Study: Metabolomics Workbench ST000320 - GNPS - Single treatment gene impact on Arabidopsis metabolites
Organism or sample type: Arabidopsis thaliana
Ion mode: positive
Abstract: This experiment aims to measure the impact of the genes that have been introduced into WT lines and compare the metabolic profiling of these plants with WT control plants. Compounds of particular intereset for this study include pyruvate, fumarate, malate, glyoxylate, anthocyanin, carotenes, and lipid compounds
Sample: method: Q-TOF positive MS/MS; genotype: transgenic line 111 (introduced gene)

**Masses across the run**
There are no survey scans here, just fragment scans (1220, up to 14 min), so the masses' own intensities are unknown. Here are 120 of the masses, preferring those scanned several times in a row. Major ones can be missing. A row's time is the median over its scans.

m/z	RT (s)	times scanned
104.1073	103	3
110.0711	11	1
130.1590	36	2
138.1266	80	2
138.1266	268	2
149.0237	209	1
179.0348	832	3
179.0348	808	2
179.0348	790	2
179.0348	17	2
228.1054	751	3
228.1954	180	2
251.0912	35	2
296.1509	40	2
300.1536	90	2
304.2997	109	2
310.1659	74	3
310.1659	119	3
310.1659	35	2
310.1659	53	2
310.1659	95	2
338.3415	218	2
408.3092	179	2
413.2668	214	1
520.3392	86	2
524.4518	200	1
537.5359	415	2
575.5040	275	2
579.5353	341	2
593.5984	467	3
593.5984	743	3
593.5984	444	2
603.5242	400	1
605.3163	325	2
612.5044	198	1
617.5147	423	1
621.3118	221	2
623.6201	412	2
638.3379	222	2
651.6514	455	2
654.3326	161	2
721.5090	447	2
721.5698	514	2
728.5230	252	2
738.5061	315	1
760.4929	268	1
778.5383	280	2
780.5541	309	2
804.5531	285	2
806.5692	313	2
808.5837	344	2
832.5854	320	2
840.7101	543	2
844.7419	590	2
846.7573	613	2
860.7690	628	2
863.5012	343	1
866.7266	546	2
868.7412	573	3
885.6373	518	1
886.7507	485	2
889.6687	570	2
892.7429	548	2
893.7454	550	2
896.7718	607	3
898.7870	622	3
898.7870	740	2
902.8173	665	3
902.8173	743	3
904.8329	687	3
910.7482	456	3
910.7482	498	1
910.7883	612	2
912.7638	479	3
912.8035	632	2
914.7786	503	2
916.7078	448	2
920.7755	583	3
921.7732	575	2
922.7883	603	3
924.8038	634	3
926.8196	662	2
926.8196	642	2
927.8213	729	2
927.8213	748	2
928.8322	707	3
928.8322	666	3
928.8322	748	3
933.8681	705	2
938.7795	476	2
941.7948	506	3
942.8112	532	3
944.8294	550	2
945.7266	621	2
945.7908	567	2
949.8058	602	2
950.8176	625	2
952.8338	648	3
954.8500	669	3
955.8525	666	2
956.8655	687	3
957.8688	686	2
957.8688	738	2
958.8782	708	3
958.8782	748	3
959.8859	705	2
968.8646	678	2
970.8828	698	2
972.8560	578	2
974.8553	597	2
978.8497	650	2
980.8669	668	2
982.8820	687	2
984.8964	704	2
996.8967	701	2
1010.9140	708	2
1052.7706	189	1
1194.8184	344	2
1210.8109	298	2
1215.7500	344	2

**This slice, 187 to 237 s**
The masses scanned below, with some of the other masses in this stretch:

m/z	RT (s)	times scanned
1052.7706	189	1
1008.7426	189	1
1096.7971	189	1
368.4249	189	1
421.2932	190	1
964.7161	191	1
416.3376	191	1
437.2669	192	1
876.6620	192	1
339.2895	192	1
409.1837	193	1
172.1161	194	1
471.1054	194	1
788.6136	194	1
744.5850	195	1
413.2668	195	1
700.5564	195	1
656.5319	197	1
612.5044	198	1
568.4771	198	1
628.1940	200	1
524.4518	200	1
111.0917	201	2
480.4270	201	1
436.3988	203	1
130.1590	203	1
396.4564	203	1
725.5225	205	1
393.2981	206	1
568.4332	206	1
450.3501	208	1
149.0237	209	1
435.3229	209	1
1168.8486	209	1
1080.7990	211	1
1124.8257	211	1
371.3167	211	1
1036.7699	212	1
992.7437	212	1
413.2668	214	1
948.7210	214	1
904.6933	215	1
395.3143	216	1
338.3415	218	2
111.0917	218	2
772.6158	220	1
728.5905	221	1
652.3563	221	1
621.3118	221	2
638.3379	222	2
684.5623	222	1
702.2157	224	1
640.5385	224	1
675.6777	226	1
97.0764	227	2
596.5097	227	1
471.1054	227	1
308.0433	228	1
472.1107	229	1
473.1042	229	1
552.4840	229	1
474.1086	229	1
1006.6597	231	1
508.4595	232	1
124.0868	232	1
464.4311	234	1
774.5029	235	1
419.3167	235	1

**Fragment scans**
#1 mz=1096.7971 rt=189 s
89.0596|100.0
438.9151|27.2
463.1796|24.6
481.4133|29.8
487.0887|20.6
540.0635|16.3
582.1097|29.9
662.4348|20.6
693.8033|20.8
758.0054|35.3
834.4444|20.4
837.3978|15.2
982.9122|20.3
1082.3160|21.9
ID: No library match. Formula: undetermined. Low-mass fragments fit 89.0596 C4H9O2+. Possible markers: 89.0596 (polyethylene glycol unit).

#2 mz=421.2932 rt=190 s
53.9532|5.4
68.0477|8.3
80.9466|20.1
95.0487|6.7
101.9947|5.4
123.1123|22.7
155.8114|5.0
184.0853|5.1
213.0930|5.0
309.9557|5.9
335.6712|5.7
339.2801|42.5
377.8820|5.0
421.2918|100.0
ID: The ion is C23H42NaO5+. This ion alone may not settle the call.

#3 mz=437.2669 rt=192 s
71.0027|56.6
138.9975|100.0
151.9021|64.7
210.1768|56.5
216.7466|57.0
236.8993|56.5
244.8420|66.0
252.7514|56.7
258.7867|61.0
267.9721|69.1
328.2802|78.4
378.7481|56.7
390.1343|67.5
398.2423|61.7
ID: The ion is C23H42KO5+. This ion alone may not settle the call. Some main peaks are unassigned, so the spectrum may be mixed.

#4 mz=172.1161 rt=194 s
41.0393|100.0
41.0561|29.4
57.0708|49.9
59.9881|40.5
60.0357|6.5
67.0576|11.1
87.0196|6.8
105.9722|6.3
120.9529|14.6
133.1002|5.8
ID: Peaks explained: 57.0708 C4H9+, 41.0393 C3H5+. The ion is C9H18NS+.

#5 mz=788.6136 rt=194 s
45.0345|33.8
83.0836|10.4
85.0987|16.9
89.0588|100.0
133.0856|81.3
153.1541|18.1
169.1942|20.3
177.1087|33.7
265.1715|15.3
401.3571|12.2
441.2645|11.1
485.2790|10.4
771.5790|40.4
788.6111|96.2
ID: Assigned ions: 771.5790 C40H83O13+, 133.0856 C6H13O3+, 89.0588 C4H9O2+. Likely formula C40H82O13 ([M+NH4]+, ion C40H86NO13+).
Ranked candidates for C40H82O13 [M+NH4]+:
- 0.39 CCCCCCCCCCCCCCCCOCCOCCOCCOCCOCCOCCOCCOCCOCCOCCOCCOCCO
- 0.61 not listed

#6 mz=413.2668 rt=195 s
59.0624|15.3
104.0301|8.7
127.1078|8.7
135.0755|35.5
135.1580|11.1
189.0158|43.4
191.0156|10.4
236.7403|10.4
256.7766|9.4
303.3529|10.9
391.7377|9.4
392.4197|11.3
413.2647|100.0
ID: Likely formula C24H38O4 ([M+Na]+, ion C24H38NaO4+).

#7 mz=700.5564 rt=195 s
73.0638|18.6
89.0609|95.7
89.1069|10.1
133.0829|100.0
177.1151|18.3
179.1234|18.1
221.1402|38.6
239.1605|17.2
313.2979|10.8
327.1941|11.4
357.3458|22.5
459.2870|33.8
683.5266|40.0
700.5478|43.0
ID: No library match. Formula: undetermined. Losses from the precursor: NH3 to 683.5266. Low-mass fragments fit 89.1069 C4H13N2+.

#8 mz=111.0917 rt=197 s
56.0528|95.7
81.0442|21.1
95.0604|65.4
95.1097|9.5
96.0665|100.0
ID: Fragment formulas: 95.0604 C5H7N2+, 81.0442 C4H5N2+. The ion is C6H11N2+. Some main peaks are unassigned, so the spectrum may be mixed.

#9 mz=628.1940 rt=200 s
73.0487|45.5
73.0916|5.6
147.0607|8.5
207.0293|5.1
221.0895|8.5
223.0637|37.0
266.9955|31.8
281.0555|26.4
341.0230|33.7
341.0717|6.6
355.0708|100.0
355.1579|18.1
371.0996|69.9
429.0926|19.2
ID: Reads as siloxane background ion. A better scan would help confirm this.

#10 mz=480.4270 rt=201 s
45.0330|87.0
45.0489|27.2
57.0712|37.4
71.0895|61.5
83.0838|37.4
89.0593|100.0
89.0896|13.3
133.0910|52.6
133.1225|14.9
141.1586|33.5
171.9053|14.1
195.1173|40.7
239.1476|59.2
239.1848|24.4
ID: Peaks explained: 133.1225 C7H17O2+, 45.0330 C2H5O+. Likely formula C26H54O6 ([M+NH4]+, ion C26H58NO6+).

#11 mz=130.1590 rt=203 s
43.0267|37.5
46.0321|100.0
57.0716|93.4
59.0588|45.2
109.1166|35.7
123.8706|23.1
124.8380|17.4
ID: The ion is C8H20N+. Some main peaks are unassigned, so the spectrum may be mixed.

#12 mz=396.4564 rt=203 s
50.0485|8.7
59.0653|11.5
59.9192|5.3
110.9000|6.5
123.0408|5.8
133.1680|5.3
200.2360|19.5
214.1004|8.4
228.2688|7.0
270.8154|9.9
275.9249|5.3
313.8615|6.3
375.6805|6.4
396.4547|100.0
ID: Tentative composition C27H58N+.

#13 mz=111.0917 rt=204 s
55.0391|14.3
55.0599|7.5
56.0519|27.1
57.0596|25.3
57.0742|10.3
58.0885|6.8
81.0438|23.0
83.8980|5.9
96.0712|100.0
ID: The ion is C6H11N2+. A better scan would help confirm this. Some main peaks are unassigned, so the spectrum may be mixed.

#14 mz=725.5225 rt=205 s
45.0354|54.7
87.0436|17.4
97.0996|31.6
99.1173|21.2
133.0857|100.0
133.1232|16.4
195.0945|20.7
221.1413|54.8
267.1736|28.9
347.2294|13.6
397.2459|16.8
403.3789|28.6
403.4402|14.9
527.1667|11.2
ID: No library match. Formula: undetermined. Low-mass fragments fit 133.1232 C7H17O2+, 99.1173 C7H15+, 87.0436 C4H7O2+.

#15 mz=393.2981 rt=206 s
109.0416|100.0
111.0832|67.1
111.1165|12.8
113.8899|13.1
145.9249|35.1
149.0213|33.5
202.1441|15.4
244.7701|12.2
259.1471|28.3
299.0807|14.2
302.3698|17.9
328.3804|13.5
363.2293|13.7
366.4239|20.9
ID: The ion is C22H42NaO4+. This ion alone may not settle the call. Some main peaks are unassigned, so the spectrum may be mixed.

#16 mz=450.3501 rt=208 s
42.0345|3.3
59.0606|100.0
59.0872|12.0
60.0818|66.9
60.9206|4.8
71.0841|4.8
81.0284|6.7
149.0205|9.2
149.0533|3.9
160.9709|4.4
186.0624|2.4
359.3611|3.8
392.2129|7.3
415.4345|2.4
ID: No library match. Formula: undetermined. Low-mass fragments fit 60.0818 C3H10N+, 59.0606 C2H7N2+.

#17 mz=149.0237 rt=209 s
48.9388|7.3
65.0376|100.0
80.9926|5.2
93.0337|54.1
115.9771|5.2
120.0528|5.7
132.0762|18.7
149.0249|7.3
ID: Assigned product ions: 93.0337 C6H5O+, 65.0376 C5H5+. The ion is C8H5O3+.

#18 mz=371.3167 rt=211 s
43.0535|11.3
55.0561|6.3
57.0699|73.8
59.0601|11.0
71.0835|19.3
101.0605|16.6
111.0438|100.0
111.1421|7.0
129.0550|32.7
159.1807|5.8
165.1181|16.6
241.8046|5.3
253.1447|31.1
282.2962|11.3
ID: The ion is C22H43O4+.

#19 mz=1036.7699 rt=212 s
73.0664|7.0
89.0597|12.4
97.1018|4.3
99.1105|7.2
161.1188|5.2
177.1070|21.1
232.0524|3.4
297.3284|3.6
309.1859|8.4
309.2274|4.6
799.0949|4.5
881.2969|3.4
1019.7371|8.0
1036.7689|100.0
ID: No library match. Formula: undetermined. Low-mass fragments fit 97.1018 C7H13+, 89.0597 C4H9O2+. Possible markers: 89.0597 (polyethylene glycol unit).

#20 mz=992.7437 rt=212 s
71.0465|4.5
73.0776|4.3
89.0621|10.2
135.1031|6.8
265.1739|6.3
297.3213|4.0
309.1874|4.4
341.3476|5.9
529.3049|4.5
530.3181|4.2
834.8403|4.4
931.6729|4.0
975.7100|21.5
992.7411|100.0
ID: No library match. Formula: undetermined.

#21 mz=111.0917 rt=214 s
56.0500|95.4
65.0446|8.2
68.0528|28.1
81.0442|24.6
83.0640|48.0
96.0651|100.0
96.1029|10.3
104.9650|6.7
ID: The ion is C6H11N2+. A better scan would help confirm this. Some main peaks are unassigned, so the spectrum may be mixed.

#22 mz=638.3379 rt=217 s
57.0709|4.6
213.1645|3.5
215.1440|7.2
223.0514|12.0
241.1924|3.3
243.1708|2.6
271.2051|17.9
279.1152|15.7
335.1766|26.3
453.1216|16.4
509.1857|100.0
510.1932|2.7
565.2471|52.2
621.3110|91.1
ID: Assigned product ions: 621.3110 C33H51O7P2+, 565.2471 C29H43O7P2+, 509.1857 C25H35O7P2+, 271.2051 C19H27O+. Tentative composition C33H54NO7P2+.
Ranked candidates for C33H50O7P2 [M+NH4]+:
- 0.39 CC(C)(C)c1ccc(OP2OCC3(CO2)COP(=O)(Oc2ccc(C(C)(C)C)cc2C(C)(C)C)OC3)c(C(C)(C)C)c1
- 0.61 not listed

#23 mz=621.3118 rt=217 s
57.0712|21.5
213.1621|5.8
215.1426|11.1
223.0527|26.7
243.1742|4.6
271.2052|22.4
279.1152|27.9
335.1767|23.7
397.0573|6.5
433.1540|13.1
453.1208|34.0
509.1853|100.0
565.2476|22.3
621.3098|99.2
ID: Peaks explained: 565.2476 C29H43O7P2+, 509.1853 C25H35O7P2+, 453.1208 C21H27O7P2+, 279.1152 C15H20O3P+, 271.2052 C19H27O+, 223.0527 C11H12O3P+. Likely formula C33H50O7P2 ([M+H]+, ion C33H51O7P2+). Likely class: Benzene and substituted derivatives.

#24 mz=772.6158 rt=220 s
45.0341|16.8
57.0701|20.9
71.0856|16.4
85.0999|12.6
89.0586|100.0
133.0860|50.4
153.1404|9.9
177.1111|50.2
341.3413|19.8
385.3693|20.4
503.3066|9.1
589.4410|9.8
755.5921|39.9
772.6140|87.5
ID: Assigned product ions: 755.5921 C40H83O12+, 133.0860 C6H13O3+, 57.0701 C4H9+. Likely formula C40H82O12 ([M+NH4]+, ion C40H86NO12+).
Ranked candidates for C40H82O12 [M+NH4]+:
- 0.36 CCCCCCCCCCCCCCCCCCOCCOCCOCCOCCOCCOCCOCCOCCOCCOCCOCCO
- 0.11 CCCCCCCCCCOCCOCCOCCOCCOCCOCCOCCOCCOCCOCCOCCOCCCCCCCC
- 0.53 not listed

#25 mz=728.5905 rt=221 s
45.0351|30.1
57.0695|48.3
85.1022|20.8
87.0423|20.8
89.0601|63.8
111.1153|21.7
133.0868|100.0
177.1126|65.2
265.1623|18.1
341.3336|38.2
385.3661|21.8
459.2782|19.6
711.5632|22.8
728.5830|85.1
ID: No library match. Formula: undetermined. Losses from the precursor: NH3 to 711.5632. Low-mass fragments fit 133.0868 C6H13O3+, 89.0601 C4H9O2+, 85.1022 C6H13+, 57.0695 C4H9+. Possible markers: 133.0868 (polyethylene glycol unit), 89.0601 (polyethylene glycol unit).

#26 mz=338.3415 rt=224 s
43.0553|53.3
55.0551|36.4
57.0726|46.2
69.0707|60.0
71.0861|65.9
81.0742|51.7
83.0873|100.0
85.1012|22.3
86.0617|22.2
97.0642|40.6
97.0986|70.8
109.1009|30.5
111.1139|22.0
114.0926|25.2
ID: The ion is C22H44NO+. A better scan would help confirm this.

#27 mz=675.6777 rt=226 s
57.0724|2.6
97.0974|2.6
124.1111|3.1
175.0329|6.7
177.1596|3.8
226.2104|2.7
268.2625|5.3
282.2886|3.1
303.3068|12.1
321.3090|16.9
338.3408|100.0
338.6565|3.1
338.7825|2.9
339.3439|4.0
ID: Possibly a dimer of the ion at 338.3408. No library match. Candidate ion formulas, none certain: C44H87N2O2+ 0.43.

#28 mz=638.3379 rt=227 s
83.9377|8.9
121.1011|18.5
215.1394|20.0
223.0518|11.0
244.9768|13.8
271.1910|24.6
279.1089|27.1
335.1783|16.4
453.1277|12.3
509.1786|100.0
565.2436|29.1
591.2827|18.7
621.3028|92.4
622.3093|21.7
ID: Comes out with scan 23, and the two masses fit one molecule, C33H50O7P2, as [M+H]+ there and [M+NH4]+ here. Going by this scan only: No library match. Formula: undetermined. Low-mass fragments fit 121.1011 C9H13+.

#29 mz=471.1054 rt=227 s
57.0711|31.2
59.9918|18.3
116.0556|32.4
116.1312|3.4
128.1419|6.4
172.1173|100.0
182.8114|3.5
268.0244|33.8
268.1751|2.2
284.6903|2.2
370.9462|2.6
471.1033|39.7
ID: Reads as aluminium adduct ion (AlC17H25O12Na+).

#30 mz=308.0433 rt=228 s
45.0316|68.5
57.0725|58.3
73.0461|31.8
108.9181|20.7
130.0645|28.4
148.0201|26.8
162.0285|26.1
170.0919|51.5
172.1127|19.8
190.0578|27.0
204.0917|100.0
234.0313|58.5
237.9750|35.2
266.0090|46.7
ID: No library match. Formula: undetermined. Low-mass fragments fit 130.0645 C9H8N+. Possible markers: 130.0645 (indole methylene).

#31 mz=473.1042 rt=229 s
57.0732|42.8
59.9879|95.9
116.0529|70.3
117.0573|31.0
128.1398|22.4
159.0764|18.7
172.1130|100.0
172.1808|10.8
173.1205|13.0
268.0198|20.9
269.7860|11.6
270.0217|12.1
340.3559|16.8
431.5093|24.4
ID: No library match. Formula: undetermined. Low-mass fragments fit 172.1808 C9H22N3+, 172.1130 C12H14N+, 159.0764 C6H11N2O3+.

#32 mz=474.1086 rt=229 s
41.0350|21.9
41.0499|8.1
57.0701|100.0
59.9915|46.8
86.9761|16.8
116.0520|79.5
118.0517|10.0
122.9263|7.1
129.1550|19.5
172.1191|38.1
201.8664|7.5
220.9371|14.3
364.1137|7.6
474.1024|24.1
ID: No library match. Formula: undetermined. Low-mass fragments fit 172.1191 C6H14N5O+, 57.0701 C4H9+.

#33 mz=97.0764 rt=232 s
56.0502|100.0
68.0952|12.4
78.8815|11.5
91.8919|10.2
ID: The ion is C5H9N2+.

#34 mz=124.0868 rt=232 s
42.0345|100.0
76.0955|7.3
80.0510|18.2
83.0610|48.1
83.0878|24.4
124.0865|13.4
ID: Assigned product ions: 83.0610 C4H7N2+, 42.0345 C2H4N+. The ion is C6H10N3+. Likely class: Organonitrogen compounds.

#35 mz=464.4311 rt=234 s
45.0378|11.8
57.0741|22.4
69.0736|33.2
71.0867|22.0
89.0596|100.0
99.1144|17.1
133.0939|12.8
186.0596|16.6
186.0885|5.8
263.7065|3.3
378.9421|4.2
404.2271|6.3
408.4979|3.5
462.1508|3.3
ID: Likely formula C26H54O5 ([M+NH4]+, ion C26H58NO5+).
Ranked candidates for C26H54O5 [M+NH4]+:
- 0.38 2-[2-[2-(2-octadecoxyethoxy)ethoxy]ethoxy]ethanol, CCCCCCCCCCCCCCCCCCOCCOCCOCCOCCO
- 0.03 2-[2-(2-methoxy-3-octadecoxypropoxy)ethoxy]ethanol, CCCCCCCCCCCCCCCCCCOCC(COCCOCCO)OC
- 0.59 not listed

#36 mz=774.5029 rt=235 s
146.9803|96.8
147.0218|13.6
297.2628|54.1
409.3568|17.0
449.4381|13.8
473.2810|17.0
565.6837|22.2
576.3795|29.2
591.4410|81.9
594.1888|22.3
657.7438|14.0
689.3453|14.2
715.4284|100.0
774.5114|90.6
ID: Tentative composition C42H74NNaO8P+. A better scan would help confirm this.

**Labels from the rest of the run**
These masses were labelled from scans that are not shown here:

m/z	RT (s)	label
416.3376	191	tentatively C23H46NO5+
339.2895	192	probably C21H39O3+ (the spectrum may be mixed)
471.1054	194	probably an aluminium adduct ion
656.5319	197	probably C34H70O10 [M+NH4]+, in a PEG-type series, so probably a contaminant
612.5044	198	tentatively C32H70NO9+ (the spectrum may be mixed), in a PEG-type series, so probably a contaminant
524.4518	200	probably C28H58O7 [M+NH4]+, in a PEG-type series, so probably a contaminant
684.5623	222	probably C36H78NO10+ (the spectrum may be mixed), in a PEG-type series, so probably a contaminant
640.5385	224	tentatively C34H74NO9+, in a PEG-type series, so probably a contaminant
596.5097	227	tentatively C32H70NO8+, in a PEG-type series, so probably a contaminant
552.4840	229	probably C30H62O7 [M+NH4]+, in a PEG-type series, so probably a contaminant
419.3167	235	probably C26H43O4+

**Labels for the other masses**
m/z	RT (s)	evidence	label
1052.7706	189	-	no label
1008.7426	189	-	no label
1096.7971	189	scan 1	no label
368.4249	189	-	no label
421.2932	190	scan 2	probably C23H42NaO5+
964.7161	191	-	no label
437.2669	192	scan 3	probably C23H42KO5+ (the spectrum may be mixed)
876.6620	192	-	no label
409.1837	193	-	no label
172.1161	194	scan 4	C9H18NS+
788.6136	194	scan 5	probably C40H82O13 [M+NH4]+, in a PEG-type series, so probably a contaminant
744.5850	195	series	likely a PEG-type polymer or detergent, one of a series 44.026 Da apart in neutral mass
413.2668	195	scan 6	probably C24H38O4 [M+Na]+
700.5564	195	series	likely a PEG-type polymer or detergent, one of a series 44.026 Da apart in neutral mass
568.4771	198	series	likely a PEG-type polymer or detergent, one of a series 44.026 Da apart in neutral mass
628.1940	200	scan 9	probably a siloxane background ion
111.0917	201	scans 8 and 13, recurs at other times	probably C6H11N2+ (the spectrum may be mixed) (perhaps background, or a peak's tail)
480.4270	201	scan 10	probably C26H54O6 [M+NH4]+, in a PEG-type series, so probably a contaminant
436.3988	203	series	likely a PEG-type polymer or detergent, one of a series 44.026 Da apart in neutral mass
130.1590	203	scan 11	probably C8H20N+ (the spectrum may be mixed)
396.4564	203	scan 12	tentatively C27H58N+
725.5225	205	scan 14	no label
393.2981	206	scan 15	probably C22H42NaO4+ (the spectrum may be mixed)
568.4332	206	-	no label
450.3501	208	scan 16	no label
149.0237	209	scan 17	C8H5O3+
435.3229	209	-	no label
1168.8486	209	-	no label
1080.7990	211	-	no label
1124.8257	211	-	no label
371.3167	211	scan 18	C22H43O4+
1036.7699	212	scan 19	no label
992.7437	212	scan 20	no label
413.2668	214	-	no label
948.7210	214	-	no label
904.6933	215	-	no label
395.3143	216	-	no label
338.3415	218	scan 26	probably C22H44NO+
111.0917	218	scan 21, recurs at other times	probably C6H11N2+ (the spectrum may be mixed) (perhaps background, or a peak's tail)
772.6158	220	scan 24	probably C40H82O12 [M+NH4]+, in a PEG-type series, so probably a contaminant
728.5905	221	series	likely a PEG-type polymer or detergent, one of a series 44.026 Da apart in neutral mass
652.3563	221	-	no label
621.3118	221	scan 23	probably C33H50O7P2 [M+H]+
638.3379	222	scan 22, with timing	probably [M+NH4]+ of the molecule that gives 621.3118 (C33H50O7P2)
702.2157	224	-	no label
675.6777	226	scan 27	no label
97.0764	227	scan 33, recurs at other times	C5H9N2+ (perhaps background, or a peak's tail)
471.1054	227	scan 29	probably an aluminium adduct ion
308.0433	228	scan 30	no label
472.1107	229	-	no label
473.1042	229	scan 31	no label
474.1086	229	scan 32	no label
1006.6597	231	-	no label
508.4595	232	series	likely a PEG-type polymer or detergent, one of a series 44.026 Da apart in neutral mass
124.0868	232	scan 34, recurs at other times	C6H10N3+ (perhaps background, or a peak's tail)
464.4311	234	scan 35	probably C26H54O5 [M+NH4]+, in a PEG-type series, so probably a contaminant
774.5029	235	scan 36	tentatively C42H74NNaO8P+

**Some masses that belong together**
- At 221 s, 2 masses probably come from one molecule, C33H50O7P2: 621.3118 [M+H]+ and 638.3379 [M+NH4]+.